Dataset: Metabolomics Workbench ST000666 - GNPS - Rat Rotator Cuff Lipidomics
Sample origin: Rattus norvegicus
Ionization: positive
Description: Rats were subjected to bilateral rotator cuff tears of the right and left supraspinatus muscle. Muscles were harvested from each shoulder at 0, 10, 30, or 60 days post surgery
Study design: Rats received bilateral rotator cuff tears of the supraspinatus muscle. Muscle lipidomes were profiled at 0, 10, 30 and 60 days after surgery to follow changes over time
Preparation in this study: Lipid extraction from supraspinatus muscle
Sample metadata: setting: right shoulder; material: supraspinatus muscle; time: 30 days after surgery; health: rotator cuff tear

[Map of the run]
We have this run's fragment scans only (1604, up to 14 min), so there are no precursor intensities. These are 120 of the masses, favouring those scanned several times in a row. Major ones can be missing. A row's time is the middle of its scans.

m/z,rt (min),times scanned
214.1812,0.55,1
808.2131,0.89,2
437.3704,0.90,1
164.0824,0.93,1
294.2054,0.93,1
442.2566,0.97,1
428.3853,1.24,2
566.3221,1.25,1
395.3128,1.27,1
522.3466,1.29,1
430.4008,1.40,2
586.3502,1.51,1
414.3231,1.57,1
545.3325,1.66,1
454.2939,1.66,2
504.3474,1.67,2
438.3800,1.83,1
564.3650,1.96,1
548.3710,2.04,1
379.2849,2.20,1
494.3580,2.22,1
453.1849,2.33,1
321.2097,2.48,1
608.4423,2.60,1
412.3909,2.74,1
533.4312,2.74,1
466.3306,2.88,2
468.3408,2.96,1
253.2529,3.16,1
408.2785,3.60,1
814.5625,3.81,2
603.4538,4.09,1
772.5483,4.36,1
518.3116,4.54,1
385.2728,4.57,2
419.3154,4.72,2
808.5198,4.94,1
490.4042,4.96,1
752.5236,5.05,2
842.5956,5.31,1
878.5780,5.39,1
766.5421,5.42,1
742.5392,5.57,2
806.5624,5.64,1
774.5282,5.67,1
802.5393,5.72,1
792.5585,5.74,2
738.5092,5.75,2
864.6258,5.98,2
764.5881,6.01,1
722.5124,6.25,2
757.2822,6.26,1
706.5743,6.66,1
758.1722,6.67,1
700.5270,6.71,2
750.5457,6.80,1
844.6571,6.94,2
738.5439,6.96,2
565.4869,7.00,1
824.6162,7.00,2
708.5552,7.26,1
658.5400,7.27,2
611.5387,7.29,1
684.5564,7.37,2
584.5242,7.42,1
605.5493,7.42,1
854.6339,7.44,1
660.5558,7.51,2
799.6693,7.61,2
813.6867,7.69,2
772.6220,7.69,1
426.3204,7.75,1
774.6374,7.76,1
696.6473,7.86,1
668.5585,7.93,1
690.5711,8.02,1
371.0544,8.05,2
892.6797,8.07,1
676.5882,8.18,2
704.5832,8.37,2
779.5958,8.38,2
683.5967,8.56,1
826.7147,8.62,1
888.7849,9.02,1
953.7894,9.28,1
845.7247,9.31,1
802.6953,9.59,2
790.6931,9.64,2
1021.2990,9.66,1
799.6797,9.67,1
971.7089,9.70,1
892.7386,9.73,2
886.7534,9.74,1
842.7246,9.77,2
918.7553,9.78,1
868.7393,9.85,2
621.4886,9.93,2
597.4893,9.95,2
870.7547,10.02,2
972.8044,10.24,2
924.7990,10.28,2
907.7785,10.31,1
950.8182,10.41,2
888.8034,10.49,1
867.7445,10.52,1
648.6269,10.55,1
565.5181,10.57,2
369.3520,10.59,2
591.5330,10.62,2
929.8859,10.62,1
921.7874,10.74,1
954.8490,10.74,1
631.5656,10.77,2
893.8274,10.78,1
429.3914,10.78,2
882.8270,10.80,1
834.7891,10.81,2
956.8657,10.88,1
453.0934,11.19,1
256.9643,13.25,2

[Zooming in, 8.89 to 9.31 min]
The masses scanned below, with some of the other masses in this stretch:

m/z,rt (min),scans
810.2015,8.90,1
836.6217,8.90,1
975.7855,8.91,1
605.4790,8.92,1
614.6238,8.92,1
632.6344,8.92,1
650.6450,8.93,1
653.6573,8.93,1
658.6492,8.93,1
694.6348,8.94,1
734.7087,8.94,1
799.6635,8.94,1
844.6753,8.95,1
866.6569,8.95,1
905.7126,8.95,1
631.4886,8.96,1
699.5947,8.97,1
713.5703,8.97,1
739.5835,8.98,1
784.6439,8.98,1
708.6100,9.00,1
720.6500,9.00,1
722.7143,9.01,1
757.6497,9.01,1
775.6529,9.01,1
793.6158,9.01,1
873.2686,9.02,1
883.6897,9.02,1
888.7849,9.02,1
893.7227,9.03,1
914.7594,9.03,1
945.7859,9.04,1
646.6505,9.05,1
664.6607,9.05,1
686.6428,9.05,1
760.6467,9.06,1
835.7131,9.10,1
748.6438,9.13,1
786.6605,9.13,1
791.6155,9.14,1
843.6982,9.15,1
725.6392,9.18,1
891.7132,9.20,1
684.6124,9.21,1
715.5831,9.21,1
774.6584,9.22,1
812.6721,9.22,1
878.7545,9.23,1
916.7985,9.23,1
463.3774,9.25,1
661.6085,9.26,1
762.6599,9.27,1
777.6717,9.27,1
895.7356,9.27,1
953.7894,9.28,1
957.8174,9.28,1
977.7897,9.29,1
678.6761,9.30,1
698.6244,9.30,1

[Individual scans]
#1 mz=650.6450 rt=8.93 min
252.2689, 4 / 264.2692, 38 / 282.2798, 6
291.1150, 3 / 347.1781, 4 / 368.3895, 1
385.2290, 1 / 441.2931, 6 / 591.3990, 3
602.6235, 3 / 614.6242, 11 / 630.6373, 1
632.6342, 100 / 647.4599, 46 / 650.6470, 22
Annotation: Level 3: Cer 18:1;O2/24:0 | C42H83NO3 | [M+H]+.
Peaks: 264.2692 = C18H34N+; 282.2798 = C18H36NO+; 614.6242 = C42H80NO+; 632.6342 = C42H82NO2+; 650.6470 = C42H84NO3+ precursor

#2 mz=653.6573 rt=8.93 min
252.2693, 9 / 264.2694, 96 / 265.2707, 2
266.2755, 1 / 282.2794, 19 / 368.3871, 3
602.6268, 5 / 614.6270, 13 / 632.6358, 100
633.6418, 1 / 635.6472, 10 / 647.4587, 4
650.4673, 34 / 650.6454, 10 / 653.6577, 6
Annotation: Best ion formula, uncertain: C41H85N2O3+. Much of the strong signal is not assigned to this ion.

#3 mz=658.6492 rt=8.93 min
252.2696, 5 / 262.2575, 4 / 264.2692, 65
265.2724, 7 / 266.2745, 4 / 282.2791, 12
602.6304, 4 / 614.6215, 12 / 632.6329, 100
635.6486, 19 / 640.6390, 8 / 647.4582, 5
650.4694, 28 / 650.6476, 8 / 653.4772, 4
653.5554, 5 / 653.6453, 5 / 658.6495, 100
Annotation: Best ion formula, uncertain: C44H84NO2+. This scan alone may not settle the call. (p = 0.82).
Peaks: 252.2696 = C17H34N+; 264.2692 = C18H34N+; 282.2791 = C18H36NO+; 614.6215 = C42H80NO+; 632.6329 = C42H82NO2+; 640.6390 = C44H82NO+; 658.6495 = C44H84NO2+ precursor

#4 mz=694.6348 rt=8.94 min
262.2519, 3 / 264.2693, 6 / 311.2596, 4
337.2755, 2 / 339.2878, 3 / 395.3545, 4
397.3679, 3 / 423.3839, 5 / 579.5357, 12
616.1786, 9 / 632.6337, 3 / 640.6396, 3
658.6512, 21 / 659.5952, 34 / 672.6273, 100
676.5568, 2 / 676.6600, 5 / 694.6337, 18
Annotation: The ion is C43H84NO5+. Much of the strong signal is not assigned to this ion.

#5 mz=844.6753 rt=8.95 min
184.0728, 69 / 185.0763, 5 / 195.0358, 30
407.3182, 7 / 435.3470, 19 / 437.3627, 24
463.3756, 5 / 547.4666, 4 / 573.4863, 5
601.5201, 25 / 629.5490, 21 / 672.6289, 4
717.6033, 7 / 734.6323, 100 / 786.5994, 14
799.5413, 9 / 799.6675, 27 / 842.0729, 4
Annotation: phosphatidylcholine; PC 40:1; C48H94NO8P; [M+H]+. Sum composition; the individual chains are not resolved.
Peaks: 184.0728 = C5H15NO4P+; 435.3470 = C27H47O4+; 437.3627 = C27H49O4+; 463.3756 = C29H51O4+; 786.5994 = C44H85NO8P+

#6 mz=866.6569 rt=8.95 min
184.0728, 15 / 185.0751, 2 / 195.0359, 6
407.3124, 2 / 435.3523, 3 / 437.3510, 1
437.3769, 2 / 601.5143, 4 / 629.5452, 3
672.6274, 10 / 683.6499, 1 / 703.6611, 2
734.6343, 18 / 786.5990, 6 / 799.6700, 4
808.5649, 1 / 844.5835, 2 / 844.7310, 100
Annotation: Comes out with scan 5, and together they fit one molecule, C48H94NO8P, as [M+H]+ there and [M+Na]+ here. So this ion is probably C48H94NNaO8P+.

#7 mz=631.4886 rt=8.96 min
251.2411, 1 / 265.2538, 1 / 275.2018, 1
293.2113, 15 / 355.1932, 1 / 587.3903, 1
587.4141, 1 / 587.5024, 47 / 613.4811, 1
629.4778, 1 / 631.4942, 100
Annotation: Ranked ion formulas (unconfirmed): C34H67N2O8+ 0.84; C37H68NaO6+ 0.15. The first would be C34H66N2O8 as [M+H]+. If C34H67N2O8+: fragments: 587.5024 C33H67N2O6+, 293.2113 C18H29O3+.

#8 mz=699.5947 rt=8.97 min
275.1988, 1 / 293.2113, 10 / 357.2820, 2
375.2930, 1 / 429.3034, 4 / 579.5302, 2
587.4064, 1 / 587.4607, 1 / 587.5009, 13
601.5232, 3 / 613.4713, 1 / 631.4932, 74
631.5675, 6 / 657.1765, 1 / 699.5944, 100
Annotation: Best ion formula, uncertain: C43H80NaO5+. This ion alone may not settle the call.

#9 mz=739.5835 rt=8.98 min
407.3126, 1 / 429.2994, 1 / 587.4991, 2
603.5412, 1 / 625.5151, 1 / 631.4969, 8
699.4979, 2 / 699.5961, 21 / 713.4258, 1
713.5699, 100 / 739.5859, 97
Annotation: Best ion formula, uncertain: C45H80NaO6+.
Peaks: 699.5961 = C45H79O5+; 739.5859 = C45H80NaO6+ precursor

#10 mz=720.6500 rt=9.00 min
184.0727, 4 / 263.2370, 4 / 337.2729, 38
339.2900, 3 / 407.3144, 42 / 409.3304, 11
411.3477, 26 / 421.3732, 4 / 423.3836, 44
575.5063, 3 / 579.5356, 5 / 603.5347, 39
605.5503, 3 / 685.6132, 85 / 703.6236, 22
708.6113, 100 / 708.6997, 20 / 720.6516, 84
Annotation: Lipid: DG 18:2_24:1 (C45H82O5, [M+NH4]+).
Peaks: 263.2370 = C18H31O+; 337.2729 = C21H37O3+; 407.3144 = C25H43O4+; 409.3304 = C25H45O4+; 411.3477 = C25H47O4+; 423.3836 = C27H51O3+; 579.5356 = C37H71O4+; 603.5347 = C39H71O4+; 685.6132 = C45H81O4+; 703.6236 = C45H83O5+; 720.6516 = C45H86NO5+ precursor

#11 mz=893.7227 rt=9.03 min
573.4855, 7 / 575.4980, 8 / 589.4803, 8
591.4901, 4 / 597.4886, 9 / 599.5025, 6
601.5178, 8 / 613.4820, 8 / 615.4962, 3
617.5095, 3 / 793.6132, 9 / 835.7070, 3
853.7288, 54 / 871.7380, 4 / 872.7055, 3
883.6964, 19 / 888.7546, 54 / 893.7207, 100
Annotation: The ion is C55H98NaO7+. (p = 0.91). Likely class: Glycerolipids. This ion alone may not settle the call.
Peaks: 575.4980 = C35H68NaO4+; 617.5095 = C37H70NaO5+; 893.7207 = C55H98NaO7+ precursor

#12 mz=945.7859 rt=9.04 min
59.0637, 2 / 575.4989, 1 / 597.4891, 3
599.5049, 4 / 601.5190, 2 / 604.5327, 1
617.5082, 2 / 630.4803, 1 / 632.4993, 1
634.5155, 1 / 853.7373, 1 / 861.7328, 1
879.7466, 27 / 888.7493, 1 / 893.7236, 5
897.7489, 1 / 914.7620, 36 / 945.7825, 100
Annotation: Best ion formula, uncertain: C57H105N2O8+. This ion alone may not settle the call.

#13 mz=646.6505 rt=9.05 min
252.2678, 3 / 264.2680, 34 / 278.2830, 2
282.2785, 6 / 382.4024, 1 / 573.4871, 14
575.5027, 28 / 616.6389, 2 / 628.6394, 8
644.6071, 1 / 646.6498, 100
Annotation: The ion is C43H84NO2+. (p = 0.93).
Peaks: 252.2678 = C17H34N+; 264.2680 = C18H34N+; 278.2830 = C19H36N+; 282.2785 = C18H36NO+; 616.6389 = C42H82NO+; 628.6394 = C43H82NO+; 646.6498 = C43H84NO2+ precursor

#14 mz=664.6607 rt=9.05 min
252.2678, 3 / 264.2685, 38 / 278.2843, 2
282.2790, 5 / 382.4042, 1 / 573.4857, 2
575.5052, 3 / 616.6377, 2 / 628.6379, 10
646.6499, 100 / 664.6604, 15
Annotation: ceramide; Cer 18:1;O2/25:0; C43H85NO3; [M+H]+.
Peaks: 264.2685 = C18H34N+; 282.2790 = C18H36NO+; 628.6379 = C43H82NO+; 646.6499 = C43H84NO2+; 664.6604 = C43H86NO3+ precursor

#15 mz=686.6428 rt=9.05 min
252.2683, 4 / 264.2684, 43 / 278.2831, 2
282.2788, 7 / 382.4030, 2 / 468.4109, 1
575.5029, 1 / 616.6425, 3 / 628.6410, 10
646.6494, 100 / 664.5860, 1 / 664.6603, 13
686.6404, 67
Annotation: Appears at about the same time as scan 14, and together they fit one molecule, C43H85NO3, as [M+H]+ there and [M+Na]+ here. Probably Cer 43:1;O2, C43H85NO3, as [M+Na]+. This ion alone may not settle the call. (p = 0.85).
Peaks: 264.2684 = C18H34N+; 282.2788 = C18H36NO+; 628.6410 = C43H82NO+; 686.6404 = C43H85NNaO3+ precursor

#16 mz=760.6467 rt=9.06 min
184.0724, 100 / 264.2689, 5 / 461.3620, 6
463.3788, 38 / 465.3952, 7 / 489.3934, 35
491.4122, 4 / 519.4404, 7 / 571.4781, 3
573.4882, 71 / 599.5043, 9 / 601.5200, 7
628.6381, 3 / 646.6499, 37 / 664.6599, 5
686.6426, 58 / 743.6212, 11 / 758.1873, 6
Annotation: Formula only (level 4): ion C47H86NO6+; adduct uncertain.
Peaks: 264.2689 = C18H34N+; 461.3620 = C29H49O4+; 463.3788 = C29H51O4+; 465.3952 = C29H53O4+; 489.3934 = C31H53O4+; 519.4404 = C33H59O4+; 573.4882 = C37H65O4+; 599.5043 = C39H67O4+; 601.5200 = C39H69O4+; 646.6499 = C43H84NO2+; 686.6426 = C45H84NO3+; 743.6212 = C47H83O6+

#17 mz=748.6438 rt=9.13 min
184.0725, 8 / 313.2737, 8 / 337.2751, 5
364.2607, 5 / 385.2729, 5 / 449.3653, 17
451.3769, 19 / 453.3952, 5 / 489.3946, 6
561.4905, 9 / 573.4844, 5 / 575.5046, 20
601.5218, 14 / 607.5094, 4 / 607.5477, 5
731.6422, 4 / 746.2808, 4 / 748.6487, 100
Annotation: The ion is best explained as C46H86NO6+.
Peaks: 313.2737 = C19H37O3+; 337.2751 = C21H37O3+; 364.2607 = C22H36O4+•; 385.2729 = C25H37O3+; 451.3769 = C28H51O4+; 453.3952 = C28H53O4+; 489.3946 = C31H53O4+; 561.4905 = C36H65O4+; 573.4844 = C37H65O4+; 575.5046 = C37H67O4+; 601.5218 = C39H69O4+; 731.6422 = C46H85NO5+•; 748.6487 = C46H86NO6+ precursor

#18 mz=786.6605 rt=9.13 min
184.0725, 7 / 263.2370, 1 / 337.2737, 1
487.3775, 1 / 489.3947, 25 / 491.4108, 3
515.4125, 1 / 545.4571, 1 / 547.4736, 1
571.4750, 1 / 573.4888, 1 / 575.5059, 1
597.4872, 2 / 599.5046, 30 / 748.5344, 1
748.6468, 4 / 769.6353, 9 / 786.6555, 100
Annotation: Lipid: TG 46:5 (C49H84O6, [M+NH4]+). Only the total of carbons and double bonds is known.
Peaks: 489.3947 = C31H53O4+; 491.4108 = C31H55O4+; 545.4571 = C35H61O4+; 571.4750 = C37H63O4+; 573.4888 = C37H65O4+; 597.4872 = C39H65O4+; 599.5046 = C39H67O4+; 748.6468 = C46H86NO6+; 769.6353 = C49H85O6+; 786.6555 = C49H88NO6+ precursor

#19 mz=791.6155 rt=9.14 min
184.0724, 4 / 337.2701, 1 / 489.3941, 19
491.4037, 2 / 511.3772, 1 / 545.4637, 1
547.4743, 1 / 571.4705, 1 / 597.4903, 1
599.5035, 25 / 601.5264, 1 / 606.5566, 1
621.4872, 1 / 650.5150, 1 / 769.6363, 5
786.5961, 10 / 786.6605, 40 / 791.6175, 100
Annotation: Comes out with scan 18, and together they fit one molecule, C49H84O6, as [M+NH4]+ there and [M+Na]+ here. The ion is then C49H84NaO6+.

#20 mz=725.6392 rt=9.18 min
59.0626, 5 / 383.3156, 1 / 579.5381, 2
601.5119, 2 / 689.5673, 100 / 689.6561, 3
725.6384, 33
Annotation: Best ion formula, uncertain: C43H85N2O6+. This ion alone may not settle the call. Much of the strong signal is not assigned to this ion.

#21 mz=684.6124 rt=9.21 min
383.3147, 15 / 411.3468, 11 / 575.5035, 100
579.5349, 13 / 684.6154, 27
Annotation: Best ion formula, uncertain: C41H82NO6+. Much of the strong signal is not assigned to this ion.

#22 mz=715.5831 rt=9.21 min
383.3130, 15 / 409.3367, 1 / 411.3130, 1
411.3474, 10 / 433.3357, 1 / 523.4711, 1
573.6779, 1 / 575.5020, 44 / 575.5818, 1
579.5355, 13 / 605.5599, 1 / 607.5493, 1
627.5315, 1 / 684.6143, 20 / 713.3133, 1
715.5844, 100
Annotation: Ion C43H80NaO6+, likely [M+Na]+ of C43H80O6; structure open. This scan alone may not settle the call. (p = 0.83).
Peaks: 383.3130 = C21H44NaO4+; 411.3474 = C25H47O4+; 715.5844 = C43H80NaO6+ precursor

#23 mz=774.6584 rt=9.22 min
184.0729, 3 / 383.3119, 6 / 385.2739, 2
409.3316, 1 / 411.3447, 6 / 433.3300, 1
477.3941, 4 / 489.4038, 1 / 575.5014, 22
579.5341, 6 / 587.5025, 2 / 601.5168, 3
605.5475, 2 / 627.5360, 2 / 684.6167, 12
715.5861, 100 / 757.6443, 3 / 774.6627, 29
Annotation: Ion C48H88NO6+, likely [M+NH4]+ of C48H84O6; structure open. (p = 0.83). Likely class: Glycerolipids. This scan alone may not settle the call.
Peaks: 411.3447 = C25H47O4+; 575.5014 = C37H67O4+; 579.5341 = C37H71O4+; 684.6167 = C41H82NO6+; 715.5861 = C45H79O6+; 774.6627 = C48H88NO6+ precursor

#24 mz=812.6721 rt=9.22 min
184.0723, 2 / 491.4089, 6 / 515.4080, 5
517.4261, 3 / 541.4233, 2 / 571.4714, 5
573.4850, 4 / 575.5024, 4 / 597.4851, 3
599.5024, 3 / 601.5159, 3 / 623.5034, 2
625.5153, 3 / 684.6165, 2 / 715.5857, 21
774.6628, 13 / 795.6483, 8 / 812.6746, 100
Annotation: Best ion formula, uncertain: C51H90NO6+. This scan alone may not settle the call. (p = 0.62).
Peaks: 491.4089 = C31H55O4+; 515.4080 = C33H55O4+; 517.4261 = C33H57O4+; 541.4233 = C35H57O4+; 571.4714 = C37H63O4+; 573.4850 = C37H65O4+; 575.5024 = C37H67O4+; 597.4851 = C39H65O4+; 599.5024 = C39H67O4+; 601.5159 = C39H69O4+; 623.5034 = C41H67O4+; 625.5153 = C41H69O4+; 684.6165 = C41H82NO6+; 715.5857 = C45H79O6+; 774.6628 = C48H88NO6+; 795.6483 = C51H87O6+; 812.6746 = C51H90NO6+ precursor

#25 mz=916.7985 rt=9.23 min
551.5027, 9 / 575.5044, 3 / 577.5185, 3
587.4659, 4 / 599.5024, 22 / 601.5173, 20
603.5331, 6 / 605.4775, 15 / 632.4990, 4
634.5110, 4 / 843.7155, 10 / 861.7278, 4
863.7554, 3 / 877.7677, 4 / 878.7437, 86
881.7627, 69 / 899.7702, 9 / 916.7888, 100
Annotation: Neutral losses: NH3 to 899.7702, H2O + NH3 to 881.7627.

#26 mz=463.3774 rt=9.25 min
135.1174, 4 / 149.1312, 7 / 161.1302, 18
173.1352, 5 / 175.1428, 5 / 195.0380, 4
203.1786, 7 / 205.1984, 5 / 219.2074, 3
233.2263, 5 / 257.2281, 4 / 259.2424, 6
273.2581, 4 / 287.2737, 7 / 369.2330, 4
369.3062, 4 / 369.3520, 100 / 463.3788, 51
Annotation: Best ion formula, uncertain: C29H51O4+. (p = 0.84). Likely class: Steroids and steroid derivatives.
Peaks: 203.1786 = C15H23+; 233.2263 = C17H29+; 259.2424 = C19H31+; 287.2737 = C21H35+; 369.3520 = C27H45+; 463.3788 = C29H51O4+ precursor
Chance of each structure for C29H50O4 [M+H]+: CC(CCCC(C)(C)O)C1CCC2C3CCC4CC(OC(=O)CO)CCC4(C)C3CCC12C, p=0.14; CC(=O)OC1CCC2(C)C(C1)C(O)CC1C3CCC(C(C)CCCC(C)(C)O)C3(C)CCC12, p=0.04; not listed, p=0.82

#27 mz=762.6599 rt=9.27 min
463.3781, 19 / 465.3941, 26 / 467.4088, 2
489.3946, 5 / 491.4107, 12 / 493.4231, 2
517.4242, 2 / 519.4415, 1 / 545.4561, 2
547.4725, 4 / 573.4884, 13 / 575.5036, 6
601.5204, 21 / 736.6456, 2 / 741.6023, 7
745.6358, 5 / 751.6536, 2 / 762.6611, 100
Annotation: triacylglycerol; TG 44:3; C47H84O6; [M+NH4]+.
Peaks: 463.3781 = C29H51O4+; 465.3941 = C29H53O4+; 467.4088 = C29H55O4+; 489.3946 = C31H53O4+; 491.4107 = C31H55O4+; 493.4231 = C31H57O4+; 517.4242 = C33H57O4+; 519.4415 = C33H59O4+; 545.4561 = C35H61O4+; 547.4725 = C35H63O4+; 573.4884 = C37H65O4+; 575.5036 = C37H67O4+; 601.5204 = C39H69O4+; 736.6456 = C45H86NO6+; 745.6358 = C47H85O6+; 762.6611 = C47H88NO6+ precursor

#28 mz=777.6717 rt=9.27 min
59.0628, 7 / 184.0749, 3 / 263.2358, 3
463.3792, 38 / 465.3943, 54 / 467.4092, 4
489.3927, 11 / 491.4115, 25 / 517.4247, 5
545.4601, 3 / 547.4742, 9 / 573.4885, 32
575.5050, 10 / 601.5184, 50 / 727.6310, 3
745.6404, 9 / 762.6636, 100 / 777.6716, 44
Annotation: Best ion formula, uncertain: C47H89N2O6+. This ion alone may not settle the call. (p = 0.53).
Peaks: 463.3792 = C29H51O4+; 465.3943 = C29H53O4+; 489.3927 = C31H53O4+; 491.4115 = C31H55O4+; 517.4247 = C33H57O4+; 547.4742 = C35H63O4+; 573.4885 = C37H65O4+; 575.5050 = C37H67O4+; 777.6716 = C47H89N2O6+ precursor

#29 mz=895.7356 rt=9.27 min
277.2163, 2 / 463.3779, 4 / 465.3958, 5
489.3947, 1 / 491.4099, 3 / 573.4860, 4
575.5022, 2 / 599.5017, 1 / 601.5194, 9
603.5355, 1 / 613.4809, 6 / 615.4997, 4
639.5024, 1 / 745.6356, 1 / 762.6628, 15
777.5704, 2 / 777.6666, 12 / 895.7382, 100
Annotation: Best ion formula, uncertain: C57H99O7+. This scan alone may not settle the call. (p = 0.73).
Peaks: 277.2163 = C18H29O2+; 463.3779 = C29H51O4+; 465.3958 = C29H53O4+; 489.3947 = C31H53O4+; 491.4099 = C31H55O4+; 573.4860 = C37H65O4+; 575.5022 = C37H67O4+; 599.5017 = C39H67O4+; 601.5194 = C39H69O4+; 603.5355 = C39H71O4+; 613.4809 = C39H65O5+; 615.4997 = C39H67O5+; 745.6356 = C47H85O6+; 762.6628 = C55H86O+•; 895.7382 = C57H99O7+ precursor
Chance of each structure for C57H98O7 [M+H]+: CCCCCCCC=CCC=CCCCCCCCCCCCC(=O)OCC1OC(OC2CCC3(C)C(=CCC4C3CCC3(C)C(C(C)CCCC(C)C)CCC43)C2)C(O)C(O)C1O, p=0.09; CCCCCCCCC=CCCCCCCCC(=O)OCCCCCCC(CCCCCCOC(=O)CCCCCCCC=CCCCCCCCC)OC(=O)Oc1ccc(C)cc1, p=0.05; not listed, p=0.86

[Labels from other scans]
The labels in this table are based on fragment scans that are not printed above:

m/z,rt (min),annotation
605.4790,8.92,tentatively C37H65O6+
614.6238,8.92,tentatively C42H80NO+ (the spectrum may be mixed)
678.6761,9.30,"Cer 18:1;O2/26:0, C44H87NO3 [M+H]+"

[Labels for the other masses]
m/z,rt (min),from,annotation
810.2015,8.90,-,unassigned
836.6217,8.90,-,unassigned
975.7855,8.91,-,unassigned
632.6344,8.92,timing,probably [M+H-H2O]+ of the molecule that gives 650.6450 (Cer 18:1;O2/24:0)
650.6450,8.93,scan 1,"Cer 18:1;O2/24:0, C42H83NO3 [M+H]+"
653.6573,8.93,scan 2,tentatively C41H85N2O3+ (the spectrum may be mixed)
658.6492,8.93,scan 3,tentatively C44H84NO2+
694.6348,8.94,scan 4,probably C43H84NO5+ (the spectrum may be mixed)
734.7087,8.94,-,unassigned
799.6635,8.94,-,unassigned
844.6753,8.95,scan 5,"PC 40:1, C48H94NO8P [M+H]+"
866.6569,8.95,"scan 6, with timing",probably [M+Na]+ of the molecule that gives 844.6753 (PC 40:1)
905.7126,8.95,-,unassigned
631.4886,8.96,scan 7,unassigned
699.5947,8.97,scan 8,tentatively C43H80NaO5+
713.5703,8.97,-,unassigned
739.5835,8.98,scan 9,tentatively C45H80NaO6+
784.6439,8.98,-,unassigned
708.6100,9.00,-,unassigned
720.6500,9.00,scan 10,"DG 18:2_24:1, C45H82O5 [M+NH4]+"
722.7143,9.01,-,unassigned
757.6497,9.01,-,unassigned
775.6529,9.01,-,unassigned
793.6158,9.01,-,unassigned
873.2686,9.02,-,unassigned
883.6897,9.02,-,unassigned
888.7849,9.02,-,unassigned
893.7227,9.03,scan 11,probably C55H98NaO7+
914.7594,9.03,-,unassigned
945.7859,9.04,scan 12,tentatively C57H105N2O8+
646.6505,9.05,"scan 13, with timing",probably [M+H-H2O]+ of the molecule that gives 664.6607 (Cer 18:1;O2/25:0)
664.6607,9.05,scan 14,"Cer 18:1;O2/25:0, C43H85NO3 [M+H]+"
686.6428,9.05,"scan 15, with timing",probably [M+Na]+ of the molecule that gives 664.6607 (Cer 18:1;O2/25:0)
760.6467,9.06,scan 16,C47H86NO6+
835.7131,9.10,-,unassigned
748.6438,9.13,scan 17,C46H86NO6+
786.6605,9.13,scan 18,"TG 46:5, C49H84O6 [M+NH4]+"
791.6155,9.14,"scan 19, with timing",probably [M+Na]+ of the molecule that gives 786.6605 (TG 46:5)
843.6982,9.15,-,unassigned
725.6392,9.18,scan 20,tentatively C43H85N2O6+ (the spectrum may be mixed)
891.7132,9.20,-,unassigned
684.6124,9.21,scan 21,tentatively C41H82NO6+ (the spectrum may be mixed)
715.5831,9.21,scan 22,probably C43H80O6 [M+Na]+
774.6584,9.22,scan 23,probably C48H84O6 [M+NH4]+
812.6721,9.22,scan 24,tentatively C51H90NO6+
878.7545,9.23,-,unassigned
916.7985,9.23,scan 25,unassigned
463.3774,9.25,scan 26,tentatively C29H51O4+
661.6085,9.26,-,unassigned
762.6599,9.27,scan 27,"TG 44:3, C47H84O6 [M+NH4]+"
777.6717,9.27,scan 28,tentatively C47H89N2O6+
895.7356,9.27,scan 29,tentatively C57H99O7+
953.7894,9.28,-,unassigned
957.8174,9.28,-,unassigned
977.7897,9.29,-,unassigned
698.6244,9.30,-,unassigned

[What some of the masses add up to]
- At 8.93 min, 2 masses probably come from one molecule, Cer 18:1;O2/24:0 (C42H83NO3): 650.6450 [M+H]+ and 632.6344 [M+H-H2O]+.
- At 8.95 min, 2 masses probably come from one molecule, PC 40:1 (C48H94NO8P): 844.6753 [M+H]+ and 866.6569 [M+Na]+.
- At 9.05 min, 3 masses probably come from one molecule, Cer 18:1;O2/25:0 (C43H85NO3): 664.6607 [M+H]+, 686.6428 [M+Na]+ and 646.6505 [M+H-H2O]+.
- At 9.13 min, 2 masses probably come from one molecule, TG 46:5 (C49H84O6): 786.6605 [M+NH4]+ and 791.6155 [M+Na]+.